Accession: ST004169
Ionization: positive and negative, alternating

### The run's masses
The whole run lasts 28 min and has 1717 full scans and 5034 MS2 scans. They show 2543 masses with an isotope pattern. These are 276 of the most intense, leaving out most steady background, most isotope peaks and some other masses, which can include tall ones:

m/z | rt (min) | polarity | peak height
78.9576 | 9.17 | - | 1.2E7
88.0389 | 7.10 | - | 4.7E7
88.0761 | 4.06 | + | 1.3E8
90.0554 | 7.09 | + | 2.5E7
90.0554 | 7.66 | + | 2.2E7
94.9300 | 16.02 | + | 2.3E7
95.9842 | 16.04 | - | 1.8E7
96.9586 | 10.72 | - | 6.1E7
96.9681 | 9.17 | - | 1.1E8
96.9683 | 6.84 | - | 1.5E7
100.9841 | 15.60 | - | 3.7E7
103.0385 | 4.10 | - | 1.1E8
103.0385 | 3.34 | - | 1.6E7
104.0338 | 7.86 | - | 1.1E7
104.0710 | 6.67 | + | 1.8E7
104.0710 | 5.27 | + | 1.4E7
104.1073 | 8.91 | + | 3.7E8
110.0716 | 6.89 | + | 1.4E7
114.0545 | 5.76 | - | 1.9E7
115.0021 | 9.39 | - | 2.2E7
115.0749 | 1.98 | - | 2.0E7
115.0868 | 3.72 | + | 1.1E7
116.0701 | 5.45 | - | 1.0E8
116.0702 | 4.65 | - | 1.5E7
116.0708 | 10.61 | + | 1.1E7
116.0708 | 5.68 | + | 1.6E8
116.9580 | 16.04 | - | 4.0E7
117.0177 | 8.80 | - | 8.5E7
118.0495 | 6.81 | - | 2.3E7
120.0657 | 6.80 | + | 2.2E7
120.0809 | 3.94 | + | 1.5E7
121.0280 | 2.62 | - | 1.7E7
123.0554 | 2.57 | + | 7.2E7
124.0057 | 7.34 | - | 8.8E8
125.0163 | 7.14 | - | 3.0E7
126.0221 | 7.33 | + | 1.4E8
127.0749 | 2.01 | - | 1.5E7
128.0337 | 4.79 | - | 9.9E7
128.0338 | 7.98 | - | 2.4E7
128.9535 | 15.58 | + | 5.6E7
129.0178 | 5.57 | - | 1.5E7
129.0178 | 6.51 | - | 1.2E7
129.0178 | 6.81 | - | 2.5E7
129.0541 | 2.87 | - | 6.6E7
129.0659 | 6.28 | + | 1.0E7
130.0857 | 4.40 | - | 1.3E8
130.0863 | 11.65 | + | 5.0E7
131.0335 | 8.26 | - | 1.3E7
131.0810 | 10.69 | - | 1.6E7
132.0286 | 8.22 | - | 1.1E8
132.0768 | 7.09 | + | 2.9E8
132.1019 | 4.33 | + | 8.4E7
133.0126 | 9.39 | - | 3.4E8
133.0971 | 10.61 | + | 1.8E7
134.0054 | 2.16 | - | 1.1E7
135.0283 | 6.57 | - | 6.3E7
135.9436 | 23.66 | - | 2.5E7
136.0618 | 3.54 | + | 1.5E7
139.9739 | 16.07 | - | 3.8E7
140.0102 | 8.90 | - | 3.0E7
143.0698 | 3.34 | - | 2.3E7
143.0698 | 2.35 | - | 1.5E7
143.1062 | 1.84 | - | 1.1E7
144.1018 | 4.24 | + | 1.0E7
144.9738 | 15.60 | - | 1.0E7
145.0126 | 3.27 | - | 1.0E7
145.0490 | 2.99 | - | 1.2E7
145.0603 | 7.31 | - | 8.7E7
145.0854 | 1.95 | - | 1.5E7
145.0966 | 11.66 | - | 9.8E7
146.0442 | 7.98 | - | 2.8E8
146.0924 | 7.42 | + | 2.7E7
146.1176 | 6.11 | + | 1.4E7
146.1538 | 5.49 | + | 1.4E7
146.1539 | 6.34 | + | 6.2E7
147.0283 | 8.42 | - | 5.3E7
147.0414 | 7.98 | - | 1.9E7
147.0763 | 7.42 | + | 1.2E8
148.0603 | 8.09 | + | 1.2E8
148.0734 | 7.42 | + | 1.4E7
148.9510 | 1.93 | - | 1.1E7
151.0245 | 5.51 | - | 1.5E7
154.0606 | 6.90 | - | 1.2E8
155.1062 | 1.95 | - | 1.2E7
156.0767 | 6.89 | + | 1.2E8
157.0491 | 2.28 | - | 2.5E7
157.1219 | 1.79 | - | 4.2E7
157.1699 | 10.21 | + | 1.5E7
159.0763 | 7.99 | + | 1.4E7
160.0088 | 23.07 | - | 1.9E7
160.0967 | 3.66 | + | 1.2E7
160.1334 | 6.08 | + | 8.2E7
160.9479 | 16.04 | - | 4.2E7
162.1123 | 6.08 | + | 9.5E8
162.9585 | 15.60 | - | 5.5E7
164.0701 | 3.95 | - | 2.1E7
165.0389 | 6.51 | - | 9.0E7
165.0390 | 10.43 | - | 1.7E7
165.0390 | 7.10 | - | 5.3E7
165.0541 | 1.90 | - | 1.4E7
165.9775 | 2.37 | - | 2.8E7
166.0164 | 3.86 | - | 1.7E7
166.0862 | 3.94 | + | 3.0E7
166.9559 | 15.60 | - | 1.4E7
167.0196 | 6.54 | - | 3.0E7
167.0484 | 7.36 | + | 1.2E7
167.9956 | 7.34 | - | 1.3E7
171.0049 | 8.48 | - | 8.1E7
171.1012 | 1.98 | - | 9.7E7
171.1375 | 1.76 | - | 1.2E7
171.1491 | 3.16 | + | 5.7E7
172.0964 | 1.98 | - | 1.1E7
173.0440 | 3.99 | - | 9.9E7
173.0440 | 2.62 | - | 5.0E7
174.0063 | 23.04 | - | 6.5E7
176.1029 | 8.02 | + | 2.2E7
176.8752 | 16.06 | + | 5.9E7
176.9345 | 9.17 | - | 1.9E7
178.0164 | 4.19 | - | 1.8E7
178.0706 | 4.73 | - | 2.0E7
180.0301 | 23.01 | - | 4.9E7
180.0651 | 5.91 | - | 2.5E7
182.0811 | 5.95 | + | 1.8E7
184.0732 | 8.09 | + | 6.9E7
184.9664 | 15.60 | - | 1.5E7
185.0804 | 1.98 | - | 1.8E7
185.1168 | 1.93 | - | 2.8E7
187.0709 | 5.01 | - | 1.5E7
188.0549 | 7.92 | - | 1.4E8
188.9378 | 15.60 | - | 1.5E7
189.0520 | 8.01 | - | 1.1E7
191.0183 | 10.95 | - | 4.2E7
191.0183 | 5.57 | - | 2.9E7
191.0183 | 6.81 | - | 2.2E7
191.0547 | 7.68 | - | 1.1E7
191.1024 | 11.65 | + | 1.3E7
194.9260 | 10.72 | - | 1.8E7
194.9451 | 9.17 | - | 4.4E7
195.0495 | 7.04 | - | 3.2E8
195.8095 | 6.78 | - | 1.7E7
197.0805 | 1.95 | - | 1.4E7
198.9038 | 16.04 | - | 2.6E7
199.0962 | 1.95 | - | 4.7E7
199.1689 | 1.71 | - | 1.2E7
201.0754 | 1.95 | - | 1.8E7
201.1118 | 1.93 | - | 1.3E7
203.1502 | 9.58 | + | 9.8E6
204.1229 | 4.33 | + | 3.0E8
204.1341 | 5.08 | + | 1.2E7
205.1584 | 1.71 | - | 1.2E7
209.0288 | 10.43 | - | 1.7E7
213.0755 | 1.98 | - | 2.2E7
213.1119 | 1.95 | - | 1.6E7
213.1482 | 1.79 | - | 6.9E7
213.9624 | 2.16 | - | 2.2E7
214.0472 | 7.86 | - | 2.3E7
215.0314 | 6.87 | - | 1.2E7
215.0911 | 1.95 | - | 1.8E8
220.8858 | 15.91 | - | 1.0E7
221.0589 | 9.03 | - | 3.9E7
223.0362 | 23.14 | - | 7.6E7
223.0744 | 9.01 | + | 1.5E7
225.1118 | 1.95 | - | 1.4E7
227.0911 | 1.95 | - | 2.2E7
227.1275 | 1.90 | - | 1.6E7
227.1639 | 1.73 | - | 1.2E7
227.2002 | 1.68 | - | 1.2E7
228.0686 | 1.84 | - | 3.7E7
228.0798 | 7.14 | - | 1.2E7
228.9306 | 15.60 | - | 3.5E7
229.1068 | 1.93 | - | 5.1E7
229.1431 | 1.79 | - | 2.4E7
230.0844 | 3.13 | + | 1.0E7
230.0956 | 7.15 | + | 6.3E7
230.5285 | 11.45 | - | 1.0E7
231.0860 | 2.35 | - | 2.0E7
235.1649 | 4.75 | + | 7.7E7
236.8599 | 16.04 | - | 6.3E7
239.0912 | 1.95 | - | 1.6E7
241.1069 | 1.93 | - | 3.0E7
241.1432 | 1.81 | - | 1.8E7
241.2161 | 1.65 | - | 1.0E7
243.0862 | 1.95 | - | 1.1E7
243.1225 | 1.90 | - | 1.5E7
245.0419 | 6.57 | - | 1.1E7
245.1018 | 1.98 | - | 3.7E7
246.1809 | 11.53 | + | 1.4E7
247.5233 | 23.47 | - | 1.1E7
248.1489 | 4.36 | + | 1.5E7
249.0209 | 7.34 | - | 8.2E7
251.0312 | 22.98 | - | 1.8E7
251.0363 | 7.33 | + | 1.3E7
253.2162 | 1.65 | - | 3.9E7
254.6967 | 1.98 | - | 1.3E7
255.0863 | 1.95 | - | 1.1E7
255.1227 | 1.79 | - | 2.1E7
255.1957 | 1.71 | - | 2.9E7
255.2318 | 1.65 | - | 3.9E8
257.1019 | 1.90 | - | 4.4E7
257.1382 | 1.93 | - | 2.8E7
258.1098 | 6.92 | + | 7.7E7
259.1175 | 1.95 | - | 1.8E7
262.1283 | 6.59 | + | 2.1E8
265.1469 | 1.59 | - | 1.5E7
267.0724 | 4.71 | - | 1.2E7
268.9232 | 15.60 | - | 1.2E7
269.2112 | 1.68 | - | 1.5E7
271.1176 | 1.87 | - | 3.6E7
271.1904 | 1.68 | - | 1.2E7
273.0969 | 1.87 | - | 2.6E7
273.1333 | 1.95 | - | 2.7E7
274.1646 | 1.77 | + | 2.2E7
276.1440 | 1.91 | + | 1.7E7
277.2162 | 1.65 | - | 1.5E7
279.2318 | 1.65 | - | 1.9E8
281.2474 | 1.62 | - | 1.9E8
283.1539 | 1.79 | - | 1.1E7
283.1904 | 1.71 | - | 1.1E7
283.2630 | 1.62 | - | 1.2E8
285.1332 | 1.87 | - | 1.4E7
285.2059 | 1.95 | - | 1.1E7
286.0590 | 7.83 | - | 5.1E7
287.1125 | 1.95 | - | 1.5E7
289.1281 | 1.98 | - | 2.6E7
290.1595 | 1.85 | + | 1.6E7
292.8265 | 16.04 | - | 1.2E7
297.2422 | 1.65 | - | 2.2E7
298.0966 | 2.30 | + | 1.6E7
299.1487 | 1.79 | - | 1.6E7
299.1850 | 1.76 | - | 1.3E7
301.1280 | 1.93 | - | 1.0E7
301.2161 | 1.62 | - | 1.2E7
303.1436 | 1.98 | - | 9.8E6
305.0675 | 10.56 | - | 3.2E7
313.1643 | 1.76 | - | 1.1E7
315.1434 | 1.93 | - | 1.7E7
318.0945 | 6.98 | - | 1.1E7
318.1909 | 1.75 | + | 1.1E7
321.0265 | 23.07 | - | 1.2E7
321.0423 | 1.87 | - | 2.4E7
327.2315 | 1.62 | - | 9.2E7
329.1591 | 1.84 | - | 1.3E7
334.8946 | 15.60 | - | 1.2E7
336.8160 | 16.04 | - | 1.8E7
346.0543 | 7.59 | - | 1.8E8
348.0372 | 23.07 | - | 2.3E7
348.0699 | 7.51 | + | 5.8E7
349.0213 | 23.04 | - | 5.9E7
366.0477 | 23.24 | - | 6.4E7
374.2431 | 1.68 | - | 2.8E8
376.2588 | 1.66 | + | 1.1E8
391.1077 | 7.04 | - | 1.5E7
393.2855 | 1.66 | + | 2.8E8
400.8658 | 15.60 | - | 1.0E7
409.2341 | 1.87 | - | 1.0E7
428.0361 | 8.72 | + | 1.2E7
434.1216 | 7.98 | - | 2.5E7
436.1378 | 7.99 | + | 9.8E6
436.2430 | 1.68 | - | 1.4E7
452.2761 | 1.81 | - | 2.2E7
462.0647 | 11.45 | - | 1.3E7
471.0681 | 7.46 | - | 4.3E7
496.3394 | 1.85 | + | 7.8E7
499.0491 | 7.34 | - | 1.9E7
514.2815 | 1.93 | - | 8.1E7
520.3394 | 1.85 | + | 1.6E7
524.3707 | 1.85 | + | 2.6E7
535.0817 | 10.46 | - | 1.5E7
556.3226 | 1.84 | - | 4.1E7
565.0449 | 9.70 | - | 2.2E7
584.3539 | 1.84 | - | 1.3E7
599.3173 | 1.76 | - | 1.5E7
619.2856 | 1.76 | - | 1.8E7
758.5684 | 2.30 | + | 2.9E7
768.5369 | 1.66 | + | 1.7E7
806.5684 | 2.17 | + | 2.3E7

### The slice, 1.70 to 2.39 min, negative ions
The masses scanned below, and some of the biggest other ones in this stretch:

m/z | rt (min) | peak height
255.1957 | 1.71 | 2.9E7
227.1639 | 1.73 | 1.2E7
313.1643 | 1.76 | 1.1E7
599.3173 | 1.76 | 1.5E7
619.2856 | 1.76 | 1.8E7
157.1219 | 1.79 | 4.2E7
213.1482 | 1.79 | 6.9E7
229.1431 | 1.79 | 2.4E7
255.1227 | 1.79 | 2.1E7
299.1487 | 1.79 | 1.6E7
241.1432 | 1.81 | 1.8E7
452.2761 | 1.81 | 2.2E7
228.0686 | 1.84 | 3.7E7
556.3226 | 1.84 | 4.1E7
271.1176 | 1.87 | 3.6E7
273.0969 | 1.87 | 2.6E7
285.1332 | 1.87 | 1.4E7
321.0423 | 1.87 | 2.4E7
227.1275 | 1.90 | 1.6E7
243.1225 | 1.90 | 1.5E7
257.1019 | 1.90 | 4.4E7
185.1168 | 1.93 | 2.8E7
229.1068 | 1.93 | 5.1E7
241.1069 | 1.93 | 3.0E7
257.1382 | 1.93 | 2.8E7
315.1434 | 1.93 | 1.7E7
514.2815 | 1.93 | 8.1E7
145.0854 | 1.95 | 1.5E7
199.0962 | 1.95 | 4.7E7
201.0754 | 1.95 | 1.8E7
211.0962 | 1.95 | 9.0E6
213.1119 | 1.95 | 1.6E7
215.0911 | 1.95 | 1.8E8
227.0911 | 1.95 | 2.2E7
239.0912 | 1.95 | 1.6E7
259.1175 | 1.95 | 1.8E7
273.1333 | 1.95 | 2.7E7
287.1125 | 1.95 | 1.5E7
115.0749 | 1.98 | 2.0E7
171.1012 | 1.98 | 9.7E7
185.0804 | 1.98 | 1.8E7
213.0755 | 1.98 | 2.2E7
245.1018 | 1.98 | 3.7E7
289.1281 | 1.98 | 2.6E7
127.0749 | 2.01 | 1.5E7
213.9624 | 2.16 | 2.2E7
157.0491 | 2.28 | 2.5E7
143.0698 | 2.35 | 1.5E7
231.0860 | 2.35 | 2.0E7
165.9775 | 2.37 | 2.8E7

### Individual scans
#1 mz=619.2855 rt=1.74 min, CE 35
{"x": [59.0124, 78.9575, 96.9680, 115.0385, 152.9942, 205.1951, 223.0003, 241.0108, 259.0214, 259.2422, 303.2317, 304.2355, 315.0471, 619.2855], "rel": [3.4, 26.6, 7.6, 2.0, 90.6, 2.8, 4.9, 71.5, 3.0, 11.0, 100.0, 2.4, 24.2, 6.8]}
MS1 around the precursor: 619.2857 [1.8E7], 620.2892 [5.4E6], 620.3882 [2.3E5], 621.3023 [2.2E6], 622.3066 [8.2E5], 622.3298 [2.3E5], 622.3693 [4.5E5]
Fragments: 303.2317 C20H31O2-, 259.2422 C19H31-, 241.0108 C6H10O8P-, 223.0003 C6H8O7P-, 96.9680 H2O4P-, 78.9575 O3P-. Level 3: LPI 20:4 | C29H49O12P | [M-H]-.

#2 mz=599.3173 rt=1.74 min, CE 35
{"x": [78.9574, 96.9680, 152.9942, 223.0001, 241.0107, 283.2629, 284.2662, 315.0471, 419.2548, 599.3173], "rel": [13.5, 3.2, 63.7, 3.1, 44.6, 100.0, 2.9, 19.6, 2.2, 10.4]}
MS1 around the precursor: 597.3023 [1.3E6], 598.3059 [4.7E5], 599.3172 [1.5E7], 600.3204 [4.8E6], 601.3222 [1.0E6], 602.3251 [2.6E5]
Assigned ions: 283.2629 C18H35O2-, 241.0107 C6H10O8P-, 78.9574 O3P-. Fragments are those of a lysophosphatidylinositol. Mass fits LPI 18:0, C27H53O12P, as [M-H]-. The spectrum gives chain length, not branching or attachment site.

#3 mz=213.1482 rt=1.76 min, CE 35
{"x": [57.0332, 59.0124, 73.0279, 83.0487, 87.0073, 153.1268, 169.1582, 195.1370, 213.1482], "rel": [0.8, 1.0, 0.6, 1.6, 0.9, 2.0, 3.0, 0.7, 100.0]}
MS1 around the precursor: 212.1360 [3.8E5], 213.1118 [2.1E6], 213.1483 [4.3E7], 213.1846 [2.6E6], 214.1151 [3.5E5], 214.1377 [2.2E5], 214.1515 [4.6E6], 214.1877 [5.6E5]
Mass differences fit H2O to 195.1370, CO2 to 169.1582, C2H4O2 to 153.1268. Small ions: 87.0073 C3H3O3-, 73.0279 C3H5O2-, 59.0124 C2H3O2-, 57.0332 C3H5O-.

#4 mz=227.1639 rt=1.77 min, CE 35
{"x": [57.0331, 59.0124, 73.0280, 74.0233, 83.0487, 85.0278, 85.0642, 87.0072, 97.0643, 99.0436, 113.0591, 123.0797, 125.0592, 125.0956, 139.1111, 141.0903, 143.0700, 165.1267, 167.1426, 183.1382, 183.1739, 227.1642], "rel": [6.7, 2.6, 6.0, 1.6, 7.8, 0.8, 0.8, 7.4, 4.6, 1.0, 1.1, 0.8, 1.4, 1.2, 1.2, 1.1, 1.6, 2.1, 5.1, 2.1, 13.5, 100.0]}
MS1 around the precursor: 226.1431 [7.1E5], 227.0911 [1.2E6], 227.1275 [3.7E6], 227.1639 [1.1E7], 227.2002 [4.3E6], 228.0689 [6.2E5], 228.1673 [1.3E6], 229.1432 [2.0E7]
Peaks explained: 183.1739 C12H23O-, 87.0072 C3H3O3-, 83.0487 C5H7O-, 57.0331 C3H5O-. Level 4: C13H23O3-.

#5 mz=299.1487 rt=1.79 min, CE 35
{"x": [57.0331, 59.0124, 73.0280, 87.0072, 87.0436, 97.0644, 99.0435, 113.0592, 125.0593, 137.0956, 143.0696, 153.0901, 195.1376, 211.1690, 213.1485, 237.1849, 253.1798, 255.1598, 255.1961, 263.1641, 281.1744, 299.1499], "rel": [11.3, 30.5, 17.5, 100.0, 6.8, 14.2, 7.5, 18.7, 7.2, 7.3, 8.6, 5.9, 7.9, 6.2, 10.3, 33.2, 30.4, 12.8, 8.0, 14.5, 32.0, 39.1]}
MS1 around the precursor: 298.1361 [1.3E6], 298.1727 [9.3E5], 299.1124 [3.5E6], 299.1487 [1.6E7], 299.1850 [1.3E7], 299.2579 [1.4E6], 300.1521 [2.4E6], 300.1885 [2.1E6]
Small ions: 87.0436 C4H7O2-, 87.0072 C3H3O3-, 73.0280 C3H5O2-, 59.0124 C2H3O2-, 57.0331 C3H5O-. The spectrum may be mixed.

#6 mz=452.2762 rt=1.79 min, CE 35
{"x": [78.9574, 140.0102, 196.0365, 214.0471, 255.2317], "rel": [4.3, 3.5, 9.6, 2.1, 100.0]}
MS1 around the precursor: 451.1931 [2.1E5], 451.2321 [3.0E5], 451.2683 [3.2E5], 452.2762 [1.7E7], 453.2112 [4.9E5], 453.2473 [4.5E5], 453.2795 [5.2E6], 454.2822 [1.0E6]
Fragments: 255.2317 C16H31O2-, 196.0365 C5H11NO5P-, 78.9574 O3P-. Lipid: LPE 16:0 (C21H44NO7P, [M-H]-). Branching and the place of the chain on the backbone are not determined.

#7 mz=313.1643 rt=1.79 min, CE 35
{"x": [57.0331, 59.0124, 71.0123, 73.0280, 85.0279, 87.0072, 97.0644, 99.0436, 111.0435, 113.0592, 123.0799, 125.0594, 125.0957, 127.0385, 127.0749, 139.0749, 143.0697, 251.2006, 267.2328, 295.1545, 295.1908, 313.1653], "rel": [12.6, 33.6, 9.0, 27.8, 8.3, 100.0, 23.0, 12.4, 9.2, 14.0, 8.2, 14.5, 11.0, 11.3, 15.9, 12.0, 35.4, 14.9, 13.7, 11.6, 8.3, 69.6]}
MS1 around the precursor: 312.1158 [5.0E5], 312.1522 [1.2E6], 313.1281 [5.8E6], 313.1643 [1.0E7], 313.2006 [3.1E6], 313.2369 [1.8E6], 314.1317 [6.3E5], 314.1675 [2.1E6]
Small ions: 87.0072 C3H3O3-, 73.0280 C3H5O2-, 71.0123 C3H3O2-, 59.0124 C2H3O2-, 57.0331 C3H5O-. The spectrum may be mixed.

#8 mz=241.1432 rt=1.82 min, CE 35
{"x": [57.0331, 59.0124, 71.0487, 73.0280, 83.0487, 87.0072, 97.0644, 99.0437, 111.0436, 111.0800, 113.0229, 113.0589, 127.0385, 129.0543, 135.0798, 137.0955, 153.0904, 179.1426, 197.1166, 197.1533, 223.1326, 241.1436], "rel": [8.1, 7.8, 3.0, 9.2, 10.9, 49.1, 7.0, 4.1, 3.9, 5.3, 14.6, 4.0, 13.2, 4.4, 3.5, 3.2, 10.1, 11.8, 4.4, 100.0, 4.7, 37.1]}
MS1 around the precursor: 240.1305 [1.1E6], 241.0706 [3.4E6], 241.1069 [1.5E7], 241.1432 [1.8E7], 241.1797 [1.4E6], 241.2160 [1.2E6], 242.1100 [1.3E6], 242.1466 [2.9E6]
Fragments: 197.1533 C12H21O2-, 127.0385 C6H7O3-, 113.0229 C5H5O3-, 87.0072 C3H3O3-. Composition C13H21O4-; not identified further. Confidence 0.94.

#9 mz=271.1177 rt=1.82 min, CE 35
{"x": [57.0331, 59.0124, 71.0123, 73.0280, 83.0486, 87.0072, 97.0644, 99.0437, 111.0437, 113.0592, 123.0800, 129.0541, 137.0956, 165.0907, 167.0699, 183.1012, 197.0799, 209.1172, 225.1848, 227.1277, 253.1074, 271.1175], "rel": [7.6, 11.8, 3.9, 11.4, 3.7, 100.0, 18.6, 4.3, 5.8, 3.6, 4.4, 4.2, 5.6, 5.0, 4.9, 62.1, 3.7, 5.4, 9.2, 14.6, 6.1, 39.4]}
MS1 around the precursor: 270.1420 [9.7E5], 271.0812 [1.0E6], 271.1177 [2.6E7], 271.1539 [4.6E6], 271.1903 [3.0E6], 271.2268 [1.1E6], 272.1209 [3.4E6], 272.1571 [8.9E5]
Peaks explained: 227.1277 C12H19O4-, 183.1012 C10H15O3-, 97.0644 C6H9O-, 87.0072 C3H3O3-, 73.0280 C3H5O2-, 59.0124 C2H3O2-. Composition C13H19O6-; not identified further. Confidence 0.97.

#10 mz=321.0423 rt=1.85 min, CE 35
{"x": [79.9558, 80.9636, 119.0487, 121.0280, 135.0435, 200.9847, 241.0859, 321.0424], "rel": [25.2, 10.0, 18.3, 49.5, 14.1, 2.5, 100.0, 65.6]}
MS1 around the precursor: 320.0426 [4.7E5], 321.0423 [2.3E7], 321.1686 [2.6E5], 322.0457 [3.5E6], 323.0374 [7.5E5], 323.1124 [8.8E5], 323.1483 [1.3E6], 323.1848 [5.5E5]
Mass differences fit SO3 to 241.0859. [M-H]- of C15H14O6S; a weak lead is O=S(=O)(O)Oc1ccc(C2COc3cc(O)ccc3C2)cc1 or something close to it. Confidence 0.52.
Ranked candidates for C15H14O6S [M-H]-:
O=S(=O)(O)Oc1ccc(C2COc3cc(O)ccc3C2)cc1: 29%
O=S(=O)(O)Oc1ccc(C2CCc3ccc(O)cc3O2)cc1 (in silico): 3%
other: 68%

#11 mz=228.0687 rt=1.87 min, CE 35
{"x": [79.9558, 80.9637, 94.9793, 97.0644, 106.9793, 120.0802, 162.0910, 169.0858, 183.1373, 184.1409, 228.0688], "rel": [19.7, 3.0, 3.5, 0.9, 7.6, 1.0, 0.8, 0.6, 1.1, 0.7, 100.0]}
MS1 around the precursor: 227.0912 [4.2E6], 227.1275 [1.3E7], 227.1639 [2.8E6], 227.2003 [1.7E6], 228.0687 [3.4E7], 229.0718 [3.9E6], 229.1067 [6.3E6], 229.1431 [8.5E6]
Assigned ions: 106.9793 C2H3O3S-, 94.9793 CH3O3S-. Ion C10H14NO3S-, likely [M-H]- of C10H15NO3S; structure open. Confidence 0.97.
Ranked candidates for C10H15NO3S [M-H]-:
Cc1cccc(C)c1NCCS(=O)(=O)O (in silico): 12%
Cc1cccc(NCCS(=O)(=O)O)c1C (in silico): 6%
2-(2-phenylethylamino)ethanesulfonic acid, O=S(=O)(O)CCNCCc1ccccc1: 3%
other: 79%

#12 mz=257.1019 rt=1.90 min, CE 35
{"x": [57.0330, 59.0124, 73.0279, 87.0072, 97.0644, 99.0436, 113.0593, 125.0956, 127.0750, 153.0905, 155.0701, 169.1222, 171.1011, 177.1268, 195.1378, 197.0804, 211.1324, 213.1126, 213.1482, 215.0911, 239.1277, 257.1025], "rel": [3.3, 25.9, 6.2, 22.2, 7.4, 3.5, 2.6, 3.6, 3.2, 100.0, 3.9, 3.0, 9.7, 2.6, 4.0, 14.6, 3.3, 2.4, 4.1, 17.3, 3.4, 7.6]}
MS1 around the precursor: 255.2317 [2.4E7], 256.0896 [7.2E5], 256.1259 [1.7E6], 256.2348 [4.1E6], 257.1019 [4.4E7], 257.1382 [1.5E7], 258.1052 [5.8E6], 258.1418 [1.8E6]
Mass differences fit C2H2O to 215.0911, C2H4O2 to 197.0804. Assigned product ions: 215.0911 C10H15O5-, 197.0804 C10H13O4-, 87.0072 C3H3O3-, 59.0124 C2H3O2-. Composition C12H17O6-; not identified further.

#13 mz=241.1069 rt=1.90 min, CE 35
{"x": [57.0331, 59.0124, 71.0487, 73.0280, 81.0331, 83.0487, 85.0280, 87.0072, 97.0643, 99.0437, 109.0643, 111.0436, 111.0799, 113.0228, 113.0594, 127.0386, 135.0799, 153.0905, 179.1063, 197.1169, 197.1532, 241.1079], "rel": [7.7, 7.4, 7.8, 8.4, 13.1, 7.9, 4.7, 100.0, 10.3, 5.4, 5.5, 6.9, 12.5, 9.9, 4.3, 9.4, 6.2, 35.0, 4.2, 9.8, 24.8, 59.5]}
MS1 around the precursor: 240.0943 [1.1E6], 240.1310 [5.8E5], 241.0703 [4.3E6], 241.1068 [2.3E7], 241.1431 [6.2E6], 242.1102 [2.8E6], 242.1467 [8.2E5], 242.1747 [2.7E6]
Composition C12H17O5-; not identified further. Confidence 0.99.

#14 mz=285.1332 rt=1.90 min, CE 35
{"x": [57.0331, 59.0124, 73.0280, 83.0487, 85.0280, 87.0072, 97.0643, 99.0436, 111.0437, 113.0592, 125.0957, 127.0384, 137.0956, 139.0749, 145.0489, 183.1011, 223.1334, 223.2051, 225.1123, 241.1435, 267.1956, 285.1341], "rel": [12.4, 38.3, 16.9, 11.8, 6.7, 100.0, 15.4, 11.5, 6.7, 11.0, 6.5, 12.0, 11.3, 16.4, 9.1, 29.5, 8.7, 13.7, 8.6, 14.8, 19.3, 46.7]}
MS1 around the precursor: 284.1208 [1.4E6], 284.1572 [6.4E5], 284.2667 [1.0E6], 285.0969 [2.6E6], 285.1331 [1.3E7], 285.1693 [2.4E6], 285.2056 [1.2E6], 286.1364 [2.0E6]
Mass differences fit CO2 to 241.1435, C6H10O4 to 139.0749. Tentative composition C14H21O6-. This spectrum alone may not be enough to confirm it. Confidence 0.55.

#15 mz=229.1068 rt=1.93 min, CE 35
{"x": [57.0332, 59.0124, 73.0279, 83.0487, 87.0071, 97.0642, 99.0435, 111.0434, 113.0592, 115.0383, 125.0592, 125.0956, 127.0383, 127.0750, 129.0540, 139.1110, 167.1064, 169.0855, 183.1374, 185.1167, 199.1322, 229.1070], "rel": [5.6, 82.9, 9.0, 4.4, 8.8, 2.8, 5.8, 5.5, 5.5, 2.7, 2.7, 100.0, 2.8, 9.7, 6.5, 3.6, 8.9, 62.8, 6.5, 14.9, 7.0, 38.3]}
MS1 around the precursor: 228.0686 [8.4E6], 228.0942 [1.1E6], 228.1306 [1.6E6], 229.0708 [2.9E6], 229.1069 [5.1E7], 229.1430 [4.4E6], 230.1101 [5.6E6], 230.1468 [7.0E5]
Assigned product ions: 185.1167 C10H17O3-, 169.0855 C9H13O3-, 127.0750 C7H11O2-, 125.0956 C8H13O-, 73.0279 C3H5O2-, 59.0124 C2H3O2-. Composition C11H17O5-; not identified further. Confidence 0.99.

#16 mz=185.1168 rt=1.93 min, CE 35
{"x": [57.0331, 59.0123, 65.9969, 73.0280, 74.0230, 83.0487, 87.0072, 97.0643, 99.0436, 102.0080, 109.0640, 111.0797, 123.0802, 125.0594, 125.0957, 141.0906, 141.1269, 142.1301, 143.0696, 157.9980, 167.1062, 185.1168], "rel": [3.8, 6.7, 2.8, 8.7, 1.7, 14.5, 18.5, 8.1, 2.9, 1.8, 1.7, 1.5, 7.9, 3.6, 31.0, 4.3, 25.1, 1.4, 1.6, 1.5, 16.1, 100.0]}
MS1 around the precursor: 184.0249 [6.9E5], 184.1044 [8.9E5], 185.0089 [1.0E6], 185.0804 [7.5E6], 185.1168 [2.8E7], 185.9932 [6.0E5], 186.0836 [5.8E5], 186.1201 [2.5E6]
Elutes with scan 15, whose fragments include this mass, so it may be a piece formed before the scan. Going by this scan only: Mass differences fit H2O to 167.1062, CO2 to 141.1269, C2H4O2 to 125.0957. Small ions: 87.0072 C3H3O3-, 73.0280 C3H5O2-, 59.0123 C2H3O2-, 57.0331 C3H5O-.

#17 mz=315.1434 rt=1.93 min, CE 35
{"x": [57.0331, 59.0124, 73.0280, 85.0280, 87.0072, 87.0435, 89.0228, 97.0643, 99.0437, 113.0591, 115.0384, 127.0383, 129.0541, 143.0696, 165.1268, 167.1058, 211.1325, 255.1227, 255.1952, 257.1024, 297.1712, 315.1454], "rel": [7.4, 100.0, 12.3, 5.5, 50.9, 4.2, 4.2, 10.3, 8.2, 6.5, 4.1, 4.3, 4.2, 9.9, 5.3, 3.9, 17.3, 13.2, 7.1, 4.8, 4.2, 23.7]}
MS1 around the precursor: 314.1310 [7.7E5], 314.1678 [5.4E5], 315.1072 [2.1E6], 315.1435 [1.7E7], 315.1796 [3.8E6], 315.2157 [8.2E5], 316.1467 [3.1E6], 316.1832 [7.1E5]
Mass differences fit C2H4O2 to 255.1227. Peaks explained: 87.0072 C3H3O3-, 59.0124 C2H3O2-. Tentative composition C15H23O7-. Confidence 0.69.

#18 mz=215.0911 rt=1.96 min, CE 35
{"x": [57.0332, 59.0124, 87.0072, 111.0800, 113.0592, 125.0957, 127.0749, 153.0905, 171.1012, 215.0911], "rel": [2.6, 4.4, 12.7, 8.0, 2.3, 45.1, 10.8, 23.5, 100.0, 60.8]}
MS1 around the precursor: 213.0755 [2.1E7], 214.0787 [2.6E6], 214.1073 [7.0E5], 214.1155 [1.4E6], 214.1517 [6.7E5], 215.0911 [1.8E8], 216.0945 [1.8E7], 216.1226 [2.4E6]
Fragment formulas: 171.1012 C9H15O3-, 125.0957 C8H13O-, 87.0072 C3H3O3-. Ion C10H15O5-, likely [M-H]- of C10H16O5; structure open. Confidence 0.94.

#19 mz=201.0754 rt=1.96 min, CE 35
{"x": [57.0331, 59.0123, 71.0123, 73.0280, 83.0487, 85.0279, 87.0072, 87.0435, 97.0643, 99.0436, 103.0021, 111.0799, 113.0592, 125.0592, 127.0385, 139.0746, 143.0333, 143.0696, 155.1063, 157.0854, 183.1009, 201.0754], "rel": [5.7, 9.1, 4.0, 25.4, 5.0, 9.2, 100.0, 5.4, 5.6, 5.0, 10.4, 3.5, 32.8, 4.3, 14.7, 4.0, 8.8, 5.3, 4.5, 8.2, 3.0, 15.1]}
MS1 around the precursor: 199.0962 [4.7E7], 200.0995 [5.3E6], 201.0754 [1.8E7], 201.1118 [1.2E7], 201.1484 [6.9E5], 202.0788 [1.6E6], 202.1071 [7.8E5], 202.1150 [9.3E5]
Assigned product ions: 127.0385 C6H7O3-, 113.0592 C6H9O2-, 87.0072 C3H3O3-, 73.0280 C3H5O2-. Tentative composition C9H13O5-. Confidence 0.85.

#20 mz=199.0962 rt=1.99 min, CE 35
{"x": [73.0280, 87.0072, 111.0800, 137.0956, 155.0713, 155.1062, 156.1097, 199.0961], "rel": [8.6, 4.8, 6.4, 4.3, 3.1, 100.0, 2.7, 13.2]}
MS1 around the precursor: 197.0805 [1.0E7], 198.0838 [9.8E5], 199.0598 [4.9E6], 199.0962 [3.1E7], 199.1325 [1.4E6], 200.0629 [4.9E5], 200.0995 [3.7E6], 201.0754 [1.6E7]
Fragment formulas: 155.1062 C9H15O2-, 111.0800 C7H11O-, 87.0072 C3H3O3-, 73.0280 C3H5O2-. Composition C10H15O4-; not identified further. Confidence 1.00.

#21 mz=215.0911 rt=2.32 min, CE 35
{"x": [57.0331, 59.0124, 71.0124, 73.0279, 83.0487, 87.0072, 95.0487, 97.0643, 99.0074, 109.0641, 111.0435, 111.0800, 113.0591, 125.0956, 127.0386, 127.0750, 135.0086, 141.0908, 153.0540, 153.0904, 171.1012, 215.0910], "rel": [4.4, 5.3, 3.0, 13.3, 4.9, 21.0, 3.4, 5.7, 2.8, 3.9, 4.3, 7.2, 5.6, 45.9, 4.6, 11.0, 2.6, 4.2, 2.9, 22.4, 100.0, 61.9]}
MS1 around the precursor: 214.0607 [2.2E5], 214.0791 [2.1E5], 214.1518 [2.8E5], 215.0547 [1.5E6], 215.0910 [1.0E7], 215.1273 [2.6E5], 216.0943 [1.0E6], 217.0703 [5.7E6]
Fragment formulas: 171.1012 C9H15O3-, 127.0750 C7H11O2-, 125.0956 C8H13O-, 111.0800 C7H11O-, 87.0072 C3H3O3-, 73.0279 C3H5O2-. Composition C10H15O5-; not identified further. Confidence 0.96.

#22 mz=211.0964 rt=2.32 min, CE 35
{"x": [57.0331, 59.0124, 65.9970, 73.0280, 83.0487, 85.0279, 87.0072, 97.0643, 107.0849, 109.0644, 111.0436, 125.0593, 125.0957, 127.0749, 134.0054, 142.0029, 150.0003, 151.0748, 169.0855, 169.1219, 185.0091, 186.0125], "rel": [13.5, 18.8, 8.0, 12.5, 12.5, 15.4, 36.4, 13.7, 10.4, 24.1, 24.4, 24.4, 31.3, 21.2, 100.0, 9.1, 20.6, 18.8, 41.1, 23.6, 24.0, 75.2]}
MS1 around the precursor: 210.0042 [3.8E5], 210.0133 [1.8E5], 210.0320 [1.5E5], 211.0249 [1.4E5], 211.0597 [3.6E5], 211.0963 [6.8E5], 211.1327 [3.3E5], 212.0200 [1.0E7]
Mass differences fit C2H2O to 169.0855, C3H2O3 to 125.0957. Small ions: 87.0072 C3H3O3-, 73.0280 C3H5O2-, 59.0124 C2H3O2-, 57.0331 C3H5O-. The spectrum may be mixed.

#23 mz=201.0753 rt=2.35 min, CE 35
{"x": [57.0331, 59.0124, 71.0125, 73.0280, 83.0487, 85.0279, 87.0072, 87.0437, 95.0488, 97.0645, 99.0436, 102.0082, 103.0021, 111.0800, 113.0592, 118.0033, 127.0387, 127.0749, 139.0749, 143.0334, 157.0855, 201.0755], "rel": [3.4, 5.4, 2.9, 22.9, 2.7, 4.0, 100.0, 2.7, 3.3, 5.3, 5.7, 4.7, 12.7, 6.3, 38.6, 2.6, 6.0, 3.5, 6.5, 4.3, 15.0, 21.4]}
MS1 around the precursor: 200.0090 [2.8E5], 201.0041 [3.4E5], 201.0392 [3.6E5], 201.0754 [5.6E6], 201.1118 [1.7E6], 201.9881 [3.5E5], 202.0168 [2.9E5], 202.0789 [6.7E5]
Assigned ions: 113.0592 C6H9O2-, 87.0072 C3H3O3-. Tentative composition C9H13O5-. Confidence 0.85.

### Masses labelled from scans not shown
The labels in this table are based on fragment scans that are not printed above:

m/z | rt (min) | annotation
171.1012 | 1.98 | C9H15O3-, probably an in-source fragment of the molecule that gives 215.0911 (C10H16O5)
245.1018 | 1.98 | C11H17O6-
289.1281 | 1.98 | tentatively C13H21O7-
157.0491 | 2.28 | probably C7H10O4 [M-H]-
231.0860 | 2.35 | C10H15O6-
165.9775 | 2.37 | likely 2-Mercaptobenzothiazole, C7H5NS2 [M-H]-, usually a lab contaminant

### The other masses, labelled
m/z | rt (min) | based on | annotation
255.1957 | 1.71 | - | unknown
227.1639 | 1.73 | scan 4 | C13H23O3-
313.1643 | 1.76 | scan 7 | unknown
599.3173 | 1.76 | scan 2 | LPI 18:0, C27H53O12P [M-H]-
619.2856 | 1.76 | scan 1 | LPI 20:4, C29H49O12P [M-H]-
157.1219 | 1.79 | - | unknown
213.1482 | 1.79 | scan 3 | unknown
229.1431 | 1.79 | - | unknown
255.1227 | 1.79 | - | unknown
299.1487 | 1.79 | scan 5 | unknown
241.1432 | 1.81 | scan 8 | C13H21O4-
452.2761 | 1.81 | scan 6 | LPE 16:0, C21H44NO7P [M-H]-
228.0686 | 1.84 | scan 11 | probably C10H15NO3S [M-H]-
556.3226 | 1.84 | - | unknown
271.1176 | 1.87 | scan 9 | C13H19O6-
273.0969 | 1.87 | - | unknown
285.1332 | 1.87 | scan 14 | tentatively C14H21O6-
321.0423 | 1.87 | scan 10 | tentatively O=S(=O)(O)Oc1ccc(C2COc3cc(O)ccc3C2)cc1 or an isomer, C15H14O6S [M-H]-
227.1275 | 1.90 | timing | probably an in-source fragment of the molecule that gives 271.1176 (C13H19O6-)
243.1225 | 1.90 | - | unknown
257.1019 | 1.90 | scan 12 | probably C12H17O6-
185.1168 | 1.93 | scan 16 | unknown
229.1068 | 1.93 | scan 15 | C11H17O5-
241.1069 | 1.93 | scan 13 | C12H17O5-
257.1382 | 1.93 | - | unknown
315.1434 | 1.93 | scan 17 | tentatively C15H23O7-
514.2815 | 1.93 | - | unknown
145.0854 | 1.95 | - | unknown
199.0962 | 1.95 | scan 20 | C10H15O4-
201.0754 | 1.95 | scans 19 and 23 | tentatively C9H13O5-
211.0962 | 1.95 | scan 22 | unknown
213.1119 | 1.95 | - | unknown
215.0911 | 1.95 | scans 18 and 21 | probably C10H16O5 [M-H]-
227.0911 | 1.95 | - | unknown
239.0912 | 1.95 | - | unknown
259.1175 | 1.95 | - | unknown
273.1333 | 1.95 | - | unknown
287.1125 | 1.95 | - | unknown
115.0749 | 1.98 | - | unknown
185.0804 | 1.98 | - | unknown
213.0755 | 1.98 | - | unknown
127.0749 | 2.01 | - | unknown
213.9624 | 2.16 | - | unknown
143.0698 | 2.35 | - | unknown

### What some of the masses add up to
- At 1.95 min, 2 masses probably come from one molecule, C10H16O5: 215.0911 [M-H]- and 171.1012 fragment.